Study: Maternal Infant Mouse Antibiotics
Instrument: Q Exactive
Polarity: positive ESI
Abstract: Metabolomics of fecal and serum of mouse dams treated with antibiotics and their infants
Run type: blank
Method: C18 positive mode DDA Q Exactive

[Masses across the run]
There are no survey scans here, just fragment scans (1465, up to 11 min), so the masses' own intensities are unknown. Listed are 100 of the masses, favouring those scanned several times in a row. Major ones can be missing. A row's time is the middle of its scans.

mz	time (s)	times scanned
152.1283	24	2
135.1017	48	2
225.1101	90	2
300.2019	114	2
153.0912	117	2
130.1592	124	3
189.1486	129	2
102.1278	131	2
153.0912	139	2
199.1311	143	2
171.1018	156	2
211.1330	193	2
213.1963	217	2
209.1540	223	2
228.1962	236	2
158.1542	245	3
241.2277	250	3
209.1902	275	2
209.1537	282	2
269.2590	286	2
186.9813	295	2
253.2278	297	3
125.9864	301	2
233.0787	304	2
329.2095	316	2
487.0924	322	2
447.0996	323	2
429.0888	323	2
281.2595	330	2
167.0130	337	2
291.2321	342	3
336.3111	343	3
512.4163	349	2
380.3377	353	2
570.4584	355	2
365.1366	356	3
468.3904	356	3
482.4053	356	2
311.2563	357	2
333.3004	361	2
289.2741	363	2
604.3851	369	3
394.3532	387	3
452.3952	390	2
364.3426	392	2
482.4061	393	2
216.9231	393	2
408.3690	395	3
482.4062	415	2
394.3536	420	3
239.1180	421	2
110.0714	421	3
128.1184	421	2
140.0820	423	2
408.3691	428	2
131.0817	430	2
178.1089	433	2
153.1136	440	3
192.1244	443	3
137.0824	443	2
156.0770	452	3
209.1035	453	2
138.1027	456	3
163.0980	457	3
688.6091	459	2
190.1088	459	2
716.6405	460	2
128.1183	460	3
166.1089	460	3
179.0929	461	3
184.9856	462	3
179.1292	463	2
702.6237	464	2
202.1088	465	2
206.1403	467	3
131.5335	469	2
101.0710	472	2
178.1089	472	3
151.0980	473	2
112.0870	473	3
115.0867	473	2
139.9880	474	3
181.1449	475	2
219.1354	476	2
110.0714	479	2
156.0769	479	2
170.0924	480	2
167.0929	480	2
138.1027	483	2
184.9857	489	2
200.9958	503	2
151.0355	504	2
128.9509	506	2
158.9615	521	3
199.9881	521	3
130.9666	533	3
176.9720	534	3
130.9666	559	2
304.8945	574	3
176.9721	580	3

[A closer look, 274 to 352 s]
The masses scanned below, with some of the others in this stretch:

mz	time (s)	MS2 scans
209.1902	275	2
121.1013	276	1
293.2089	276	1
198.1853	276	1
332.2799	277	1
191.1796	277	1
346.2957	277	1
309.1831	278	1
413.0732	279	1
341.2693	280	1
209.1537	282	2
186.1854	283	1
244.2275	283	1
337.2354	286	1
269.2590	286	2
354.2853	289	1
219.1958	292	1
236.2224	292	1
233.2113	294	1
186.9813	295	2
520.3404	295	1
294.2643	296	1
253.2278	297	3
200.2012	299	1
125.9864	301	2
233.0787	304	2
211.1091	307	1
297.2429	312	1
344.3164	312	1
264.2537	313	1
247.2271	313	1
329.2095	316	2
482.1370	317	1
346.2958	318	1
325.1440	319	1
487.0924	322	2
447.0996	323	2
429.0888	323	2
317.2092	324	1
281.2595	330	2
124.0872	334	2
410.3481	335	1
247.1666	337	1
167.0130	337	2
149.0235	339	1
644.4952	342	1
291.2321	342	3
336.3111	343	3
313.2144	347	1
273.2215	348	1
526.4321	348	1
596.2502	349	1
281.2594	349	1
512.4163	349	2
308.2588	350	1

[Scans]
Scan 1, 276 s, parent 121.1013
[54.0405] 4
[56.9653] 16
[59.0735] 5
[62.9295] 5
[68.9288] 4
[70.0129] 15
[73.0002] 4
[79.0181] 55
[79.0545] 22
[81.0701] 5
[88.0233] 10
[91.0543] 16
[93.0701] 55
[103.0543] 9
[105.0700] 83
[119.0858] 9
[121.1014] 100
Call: The ion is C9H13+.
Peak formulas, by exact mass: 121.1014 C9H13+ precursor | 105.0700 C8H9+ | 93.0701 C7H9+ | 91.0543 C7H7+ | 81.0701 C6H9+ | 79.0545 C6H7+

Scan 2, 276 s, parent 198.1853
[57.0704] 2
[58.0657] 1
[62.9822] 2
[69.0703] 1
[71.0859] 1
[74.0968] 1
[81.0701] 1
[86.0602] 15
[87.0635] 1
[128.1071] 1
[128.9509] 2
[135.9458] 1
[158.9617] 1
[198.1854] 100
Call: C12H24NO+; most likely C12H23NO as [M+H]+. No structure assigned.
Peak formulas, by exact mass: 198.1854 C12H24NO+ precursor | 128.1071 C7H14NO+ | 86.0602 C4H8NO+ | 81.0701 C6H9+ | 74.0968 C4H12N+ | 71.0859 C5H11+ | 69.0703 C5H9+ | 58.0657 C3H8N+ | 57.0704 C4H9+

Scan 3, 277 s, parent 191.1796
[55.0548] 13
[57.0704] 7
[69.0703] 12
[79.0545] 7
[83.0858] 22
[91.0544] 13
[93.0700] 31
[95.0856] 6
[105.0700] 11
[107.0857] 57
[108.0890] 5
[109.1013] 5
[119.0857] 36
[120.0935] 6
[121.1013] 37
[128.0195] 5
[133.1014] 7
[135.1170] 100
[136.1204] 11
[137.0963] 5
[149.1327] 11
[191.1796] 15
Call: The ion is C14H23+. May be an in-source fragment.
Peak formulas, by exact mass: 191.1796 C14H23+ precursor | 149.1327 C11H17+ | 135.1170 C10H15+ | 133.1014 C10H13+ | 121.1013 C9H13+ | 119.0857 C9H11+ | 109.1013 C8H13+ | 107.0857 C8H11+ | 105.0700 C8H9+ | 95.0856 C7H11+ | 93.0700 C7H9+ | 91.0544 C7H7+ | 83.0858 C6H11+ | 79.0545 C6H7+ | 69.0703 C5H9+ | 57.0704 C4H9+ | 55.0548 C4H7+

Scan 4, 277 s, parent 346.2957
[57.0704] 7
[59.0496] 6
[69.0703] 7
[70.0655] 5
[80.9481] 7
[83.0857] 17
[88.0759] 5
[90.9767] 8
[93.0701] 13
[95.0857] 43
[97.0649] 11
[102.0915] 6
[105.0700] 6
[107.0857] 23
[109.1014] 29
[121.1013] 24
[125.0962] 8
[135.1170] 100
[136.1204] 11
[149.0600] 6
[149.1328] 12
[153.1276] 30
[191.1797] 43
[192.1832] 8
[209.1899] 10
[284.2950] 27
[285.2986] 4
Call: The ion is C19H40NO4+.
Peak formulas, by exact mass: 284.2950 C18H38NO+ | 153.1276 C10H17O+ | 149.1328 C11H17+ | 135.1170 C10H15+ | 125.0962 C8H13O+ | 121.1013 C9H13+ | 109.1014 C8H13+ | 107.0857 C8H11+ | 105.0700 C8H9+ | 97.0649 C6H9O+ | 95.0857 C7H11+ | 93.0701 C7H9+ | 83.0857 C6H11+ | 69.0703 C5H9+ | 59.0496 C3H7O+ | 57.0704 C4H9+

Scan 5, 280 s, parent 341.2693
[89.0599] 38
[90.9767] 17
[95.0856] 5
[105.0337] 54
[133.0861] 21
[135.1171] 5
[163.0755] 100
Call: Best ion formula, uncertain: C20H37O4+. This ion alone may not settle the call.
Peak formulas, by exact mass: 163.0755 C10H11O2+ | 135.1171 C10H15+ | 105.0337 C7H5O+ | 95.0856 C7H11+

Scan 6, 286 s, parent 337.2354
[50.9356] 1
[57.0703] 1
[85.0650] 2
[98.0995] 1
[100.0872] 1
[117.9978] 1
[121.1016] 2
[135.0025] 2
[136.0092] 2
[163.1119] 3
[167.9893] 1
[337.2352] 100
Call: Best ion formula, uncertain: C18H34NaO4+. This scan alone may not settle the call.

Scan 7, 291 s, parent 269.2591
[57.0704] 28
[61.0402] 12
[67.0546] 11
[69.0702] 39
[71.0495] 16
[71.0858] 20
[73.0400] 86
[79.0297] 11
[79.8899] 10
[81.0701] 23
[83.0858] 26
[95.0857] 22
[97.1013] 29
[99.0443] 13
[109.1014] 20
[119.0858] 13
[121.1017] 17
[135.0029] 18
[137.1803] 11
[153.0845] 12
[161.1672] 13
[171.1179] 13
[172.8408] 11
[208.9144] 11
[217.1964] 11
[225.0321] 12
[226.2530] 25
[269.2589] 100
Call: The ion is C16H33N2O+.
Peak formulas, by exact mass: 269.2589 C16H33N2O+ precursor | 226.2530 C15H32N+ | 121.1017 C9H13+ | 119.0858 C9H11+ | 109.1014 C8H13+ | 97.1013 C7H13+ | 95.0857 C7H11+ | 83.0858 C6H11+ | 81.0701 C6H9+ | 73.0400 C2H5N2O+ | 71.0858 C5H11+ | 71.0495 C4H7O+ | 69.0702 C5H9+ | 67.0546 C5H7+ | 57.0704 C4H9+

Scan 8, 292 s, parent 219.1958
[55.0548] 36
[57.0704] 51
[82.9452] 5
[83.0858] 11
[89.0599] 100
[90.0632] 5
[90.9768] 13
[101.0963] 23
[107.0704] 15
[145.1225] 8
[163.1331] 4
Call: The ion is C12H27O3+. Likely class: Organooxygen compounds.
Peak formulas, by exact mass: 163.1331 C8H19O3+ | 145.1225 C8H17O2+ | 107.0704 C4H11O3+ | 101.0963 C6H13O+ | 83.0858 C6H11+ | 57.0704 C4H9+ | 55.0548 C4H7+

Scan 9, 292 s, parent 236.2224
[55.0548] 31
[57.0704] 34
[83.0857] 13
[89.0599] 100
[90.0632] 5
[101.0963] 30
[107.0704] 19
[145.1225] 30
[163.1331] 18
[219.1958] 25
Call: Likely 1-[2-(2-butoxyethoxy)ethoxy]butane, CCCCOCCOCCOCCCC (C12H26O3, [M+NH4]+). Likely class: Organooxygen compounds.
Peak formulas, by exact mass: 219.1958 C12H27O3+ | 163.1331 C8H19O3+ (piece *OCCOCCOCCCC) | 107.0704 C4H11O3+ | 101.0963 C6H13O+ (piece *CCOCCCC) | 83.0857 C6H11+ | 57.0704 C4H9+ (piece *CCCC) | 55.0548 C4H7+
Ranked candidates for C12H26O3 [M+NH4]+: 76% 1-[2-(2-butoxyethoxy)ethoxy]butane, CCCCOCCOCCOCCCC | 24% other

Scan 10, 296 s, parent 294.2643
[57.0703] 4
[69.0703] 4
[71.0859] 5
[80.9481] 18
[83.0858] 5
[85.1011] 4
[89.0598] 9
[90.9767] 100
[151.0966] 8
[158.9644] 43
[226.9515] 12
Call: C15H36NO4+; most likely C15H32O4 as [M+NH4]+. No structure assigned. Much of the strong signal is not assigned to this ion.

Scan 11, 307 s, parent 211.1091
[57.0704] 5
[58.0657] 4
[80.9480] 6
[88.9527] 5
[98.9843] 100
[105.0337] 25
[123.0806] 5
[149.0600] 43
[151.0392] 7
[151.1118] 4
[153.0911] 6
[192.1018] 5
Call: Best ion formula, uncertain: C8H20O4P+. Likely class: Organic phosphoric acids and derivatives.
Peak formulas, by exact mass: 123.0806 C8H11O+ | 98.9843 H4O4P+ | 57.0704 C4H9+

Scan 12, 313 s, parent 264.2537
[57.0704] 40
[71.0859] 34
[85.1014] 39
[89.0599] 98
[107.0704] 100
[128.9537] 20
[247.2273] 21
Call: C14H34NO3+; most likely C14H30O3 as [M+NH4]+. No structure assigned.
Peak formulas, by exact mass: 247.2273 C14H31O3+ | 107.0704 C4H11O3+ | 85.1014 C6H13+ | 71.0859 C5H11+ | 57.0704 C4H9+
Ranked candidates for C14H30O3 [M+NH4]+: 24% 2-(2-decoxyethoxy)ethanol, CCCCCCCCCCOCCOCCO | 8% 2-[2-(8-methylnonoxy)ethoxy]ethanol, CC(C)CCCCCCCOCCOCCO | 4% 2-[2-(7-methylnonoxy)ethoxy]ethanol, CCC(C)CCCCCCOCCOCCO | 64% other

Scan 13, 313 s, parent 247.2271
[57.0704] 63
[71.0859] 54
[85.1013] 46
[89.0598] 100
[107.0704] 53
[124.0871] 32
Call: Elutes with scan 12, and together they fit one molecule, C14H30O3, as [M+NH4]+ there and [M+H]+ here. Tentatively 2-(2-decoxyethoxy)ethanol, CCCCCCCCCCOCCOCCO or a related isomer (C14H30O3, [M+H]+). Likely class: Organooxygen compounds.
Peak formulas, by exact mass: 107.0704 C4H11O3+ | 85.1013 C6H13+ | 71.0859 C5H11+ | 57.0704 C4H9+

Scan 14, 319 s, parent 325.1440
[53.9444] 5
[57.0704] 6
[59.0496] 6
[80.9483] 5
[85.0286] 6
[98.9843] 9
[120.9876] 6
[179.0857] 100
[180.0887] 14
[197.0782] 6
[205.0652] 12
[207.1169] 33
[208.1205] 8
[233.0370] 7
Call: C20H21O4+; most likely C20H20O4 as [M+H]+. No structure assigned.
Peak formulas, by exact mass: 207.1169 C16H15+ | 205.0652 C15H9O+ | 179.0857 C14H11+ | 85.0286 C4H5O2+ | 59.0496 C3H7O+ | 57.0704 C4H9+

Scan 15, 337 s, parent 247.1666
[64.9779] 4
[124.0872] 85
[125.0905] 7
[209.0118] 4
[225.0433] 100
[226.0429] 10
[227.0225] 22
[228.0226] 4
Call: Best ion formula, uncertain: C12H19N6+. This spectrum alone may not be enough to confirm it. Much of the strong signal is not assigned to this ion.

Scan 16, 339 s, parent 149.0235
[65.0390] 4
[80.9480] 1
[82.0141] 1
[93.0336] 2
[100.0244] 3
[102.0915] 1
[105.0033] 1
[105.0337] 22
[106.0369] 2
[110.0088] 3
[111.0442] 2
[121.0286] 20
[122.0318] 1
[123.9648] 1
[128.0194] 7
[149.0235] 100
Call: The ion is C8H5O3+.
Peak formulas, by exact mass: 149.0235 C8H5O3+ precursor | 121.0286 C7H5O2+ | 105.0337 C7H5O+ | 93.0336 C6H5O+ | 65.0390 C5H5+

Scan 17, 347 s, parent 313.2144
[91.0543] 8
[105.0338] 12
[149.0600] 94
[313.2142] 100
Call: The ion is C19H30NaO2+. This ion alone may not settle the call.
Peak formulas, by exact mass: 313.2142 C19H30NaO2+ precursor | 149.0600 C9H9O2+ | 105.0338 C7H5O+ | 91.0543 C7H7+

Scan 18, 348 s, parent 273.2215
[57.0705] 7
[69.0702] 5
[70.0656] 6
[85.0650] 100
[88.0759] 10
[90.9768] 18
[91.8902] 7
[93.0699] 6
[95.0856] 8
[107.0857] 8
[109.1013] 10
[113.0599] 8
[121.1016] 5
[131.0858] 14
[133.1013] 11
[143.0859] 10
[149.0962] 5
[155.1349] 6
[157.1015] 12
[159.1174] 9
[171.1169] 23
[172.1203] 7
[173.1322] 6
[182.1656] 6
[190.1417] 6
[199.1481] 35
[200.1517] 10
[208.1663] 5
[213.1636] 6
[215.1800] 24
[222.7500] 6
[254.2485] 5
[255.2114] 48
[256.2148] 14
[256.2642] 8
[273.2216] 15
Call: The ion is C19H29O+.
Peak formulas, by exact mass: 273.2216 C19H29O+ precursor | 255.2114 C19H27+ | 215.1800 C16H23+ | 213.1636 C16H21+ | 199.1481 C15H19+ | 173.1322 C13H17+ | 171.1169 C13H15+ | 159.1174 C12H15+ | 157.1015 C12H13+ | 149.0962 C10H13O+ | 143.0859 C11H11+ | 133.1013 C10H13+ | 131.0858 C10H11+ | 121.1016 C9H13+ | 109.1013 C8H13+ | 107.0857 C8H11+ | 95.0856 C7H11+ | 93.0699 C7H9+ | 85.0650 C5H9O+ | 69.0702 C5H9+ | 57.0705 C4H9+

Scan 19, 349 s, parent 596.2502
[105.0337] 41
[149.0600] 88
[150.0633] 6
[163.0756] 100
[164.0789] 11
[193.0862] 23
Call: C32H38NO10+; most likely C32H34O10 as [M+NH4]+. No structure assigned.
Peak formulas, by exact mass: 193.0862 C11H13O3+ | 163.0756 C10H11O2+ | 149.0600 C9H9O2+ | 105.0337 C7H5O+

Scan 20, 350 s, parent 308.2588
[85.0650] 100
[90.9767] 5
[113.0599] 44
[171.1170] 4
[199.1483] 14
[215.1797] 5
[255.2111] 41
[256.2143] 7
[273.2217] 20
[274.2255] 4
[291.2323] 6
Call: C19H34NO2+; most likely C19H30O2 as [M+NH4]+. No structure assigned.
Peak formulas, by exact mass: 291.2323 C19H31O2+ | 273.2217 C19H29O+ | 255.2111 C19H27+ | 215.1797 C16H23+ | 113.0599 C6H9O2+ | 85.0650 C5H9O+
Ranked candidates for C19H30O2 [M+NH4]+: 11% Androsterone, CC12CCC3C(CCC4CC(O)CCC43C)C1CCC2=O | 11% 3-Hydroxyandrostan-16-one, CC12CCC3C(CCC4CC(O)CCC43C)C1CC(=O)C2 | 78% other

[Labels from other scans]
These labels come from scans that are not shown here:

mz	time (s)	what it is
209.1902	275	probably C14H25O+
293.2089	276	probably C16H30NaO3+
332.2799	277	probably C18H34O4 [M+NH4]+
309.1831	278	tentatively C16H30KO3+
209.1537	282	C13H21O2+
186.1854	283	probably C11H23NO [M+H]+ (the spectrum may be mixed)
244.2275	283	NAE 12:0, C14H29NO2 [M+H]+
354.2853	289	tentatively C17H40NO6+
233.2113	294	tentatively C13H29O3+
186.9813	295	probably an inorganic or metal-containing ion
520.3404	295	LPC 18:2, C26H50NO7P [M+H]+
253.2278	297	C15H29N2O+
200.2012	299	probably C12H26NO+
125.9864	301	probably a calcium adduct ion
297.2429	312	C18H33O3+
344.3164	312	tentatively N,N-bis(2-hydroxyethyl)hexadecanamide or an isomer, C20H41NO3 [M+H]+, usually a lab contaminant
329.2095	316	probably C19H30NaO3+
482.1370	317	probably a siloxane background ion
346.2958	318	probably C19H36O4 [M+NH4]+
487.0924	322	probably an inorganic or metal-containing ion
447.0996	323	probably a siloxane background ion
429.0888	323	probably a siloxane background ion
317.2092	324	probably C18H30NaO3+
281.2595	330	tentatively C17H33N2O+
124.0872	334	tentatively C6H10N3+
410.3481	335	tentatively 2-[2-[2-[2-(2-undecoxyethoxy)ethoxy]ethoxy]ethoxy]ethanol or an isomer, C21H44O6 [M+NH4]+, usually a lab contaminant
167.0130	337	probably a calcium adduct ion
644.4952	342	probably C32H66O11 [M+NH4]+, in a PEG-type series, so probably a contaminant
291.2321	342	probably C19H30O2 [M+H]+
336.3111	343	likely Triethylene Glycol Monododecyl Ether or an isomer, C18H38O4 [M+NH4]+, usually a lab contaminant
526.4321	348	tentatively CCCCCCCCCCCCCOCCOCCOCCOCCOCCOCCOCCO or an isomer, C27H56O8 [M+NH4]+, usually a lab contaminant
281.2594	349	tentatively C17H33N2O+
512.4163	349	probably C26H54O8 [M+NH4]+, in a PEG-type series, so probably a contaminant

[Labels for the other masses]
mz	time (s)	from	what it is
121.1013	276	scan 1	C9H13+
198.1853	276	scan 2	probably C12H23NO [M+H]+
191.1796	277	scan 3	C14H23+
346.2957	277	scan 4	C19H40NO4+
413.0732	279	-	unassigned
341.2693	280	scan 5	tentatively C20H37O4+
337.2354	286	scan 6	tentatively C18H34NaO4+
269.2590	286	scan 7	C16H33N2O+
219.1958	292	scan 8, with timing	probably [M+H]+ of the molecule that gives 236.2224 (likely 1-[2-(2-butoxyethoxy)ethoxy]butane), usually a lab contaminant
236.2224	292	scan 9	likely 1-[2-(2-butoxyethoxy)ethoxy]butane, C12H26O3 [M+NH4]+, usually a lab contaminant
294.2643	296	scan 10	probably C15H32O4 [M+NH4]+ (the spectrum may be mixed)
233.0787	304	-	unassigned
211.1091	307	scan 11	tentatively C8H20O4P+
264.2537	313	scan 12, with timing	probably [M+NH4]+ of the molecule that gives 247.2271 (tentatively 2-(2-decoxyethoxy)ethanol or an isomer), usually a lab contaminant
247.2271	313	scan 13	tentatively 2-(2-decoxyethoxy)ethanol or an isomer, C14H30O3 [M+H]+, usually a lab contaminant
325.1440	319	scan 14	probably C20H20O4 [M+H]+
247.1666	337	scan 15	tentatively C12H19N6+ (the spectrum may be mixed)
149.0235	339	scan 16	C8H5O3+
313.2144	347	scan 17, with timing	probably [M+Na]+ of the molecule that gives 308.2588 (C19H30O2)
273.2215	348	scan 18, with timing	probably [M+H-H2O]+ of the molecule that gives 308.2588 (C19H30O2)
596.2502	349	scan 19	probably C32H34O10 [M+NH4]+
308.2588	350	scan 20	probably C19H30O2 [M+NH4]+

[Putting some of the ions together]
- At 292 s, 2 masses probably come from one molecule, likely 1-[2-(2-butoxyethoxy)ethoxy]butane (C12H26O3), usually a lab contaminant: 236.2224 [M+NH4]+ and 219.1958 [M+H]+.
- At 313 s, 2 masses probably come from one molecule, tentatively 2-(2-decoxyethoxy)ethanol or an isomer (C14H30O3), usually a lab contaminant: 247.2271 [M+H]+ and 264.2537 [M+NH4]+.
- At 350 s, 3 masses probably come from one molecule, C19H30O2: 308.2588 [M+NH4]+, 313.2144 [M+Na]+ and 273.2215 [M+H-H2O]+.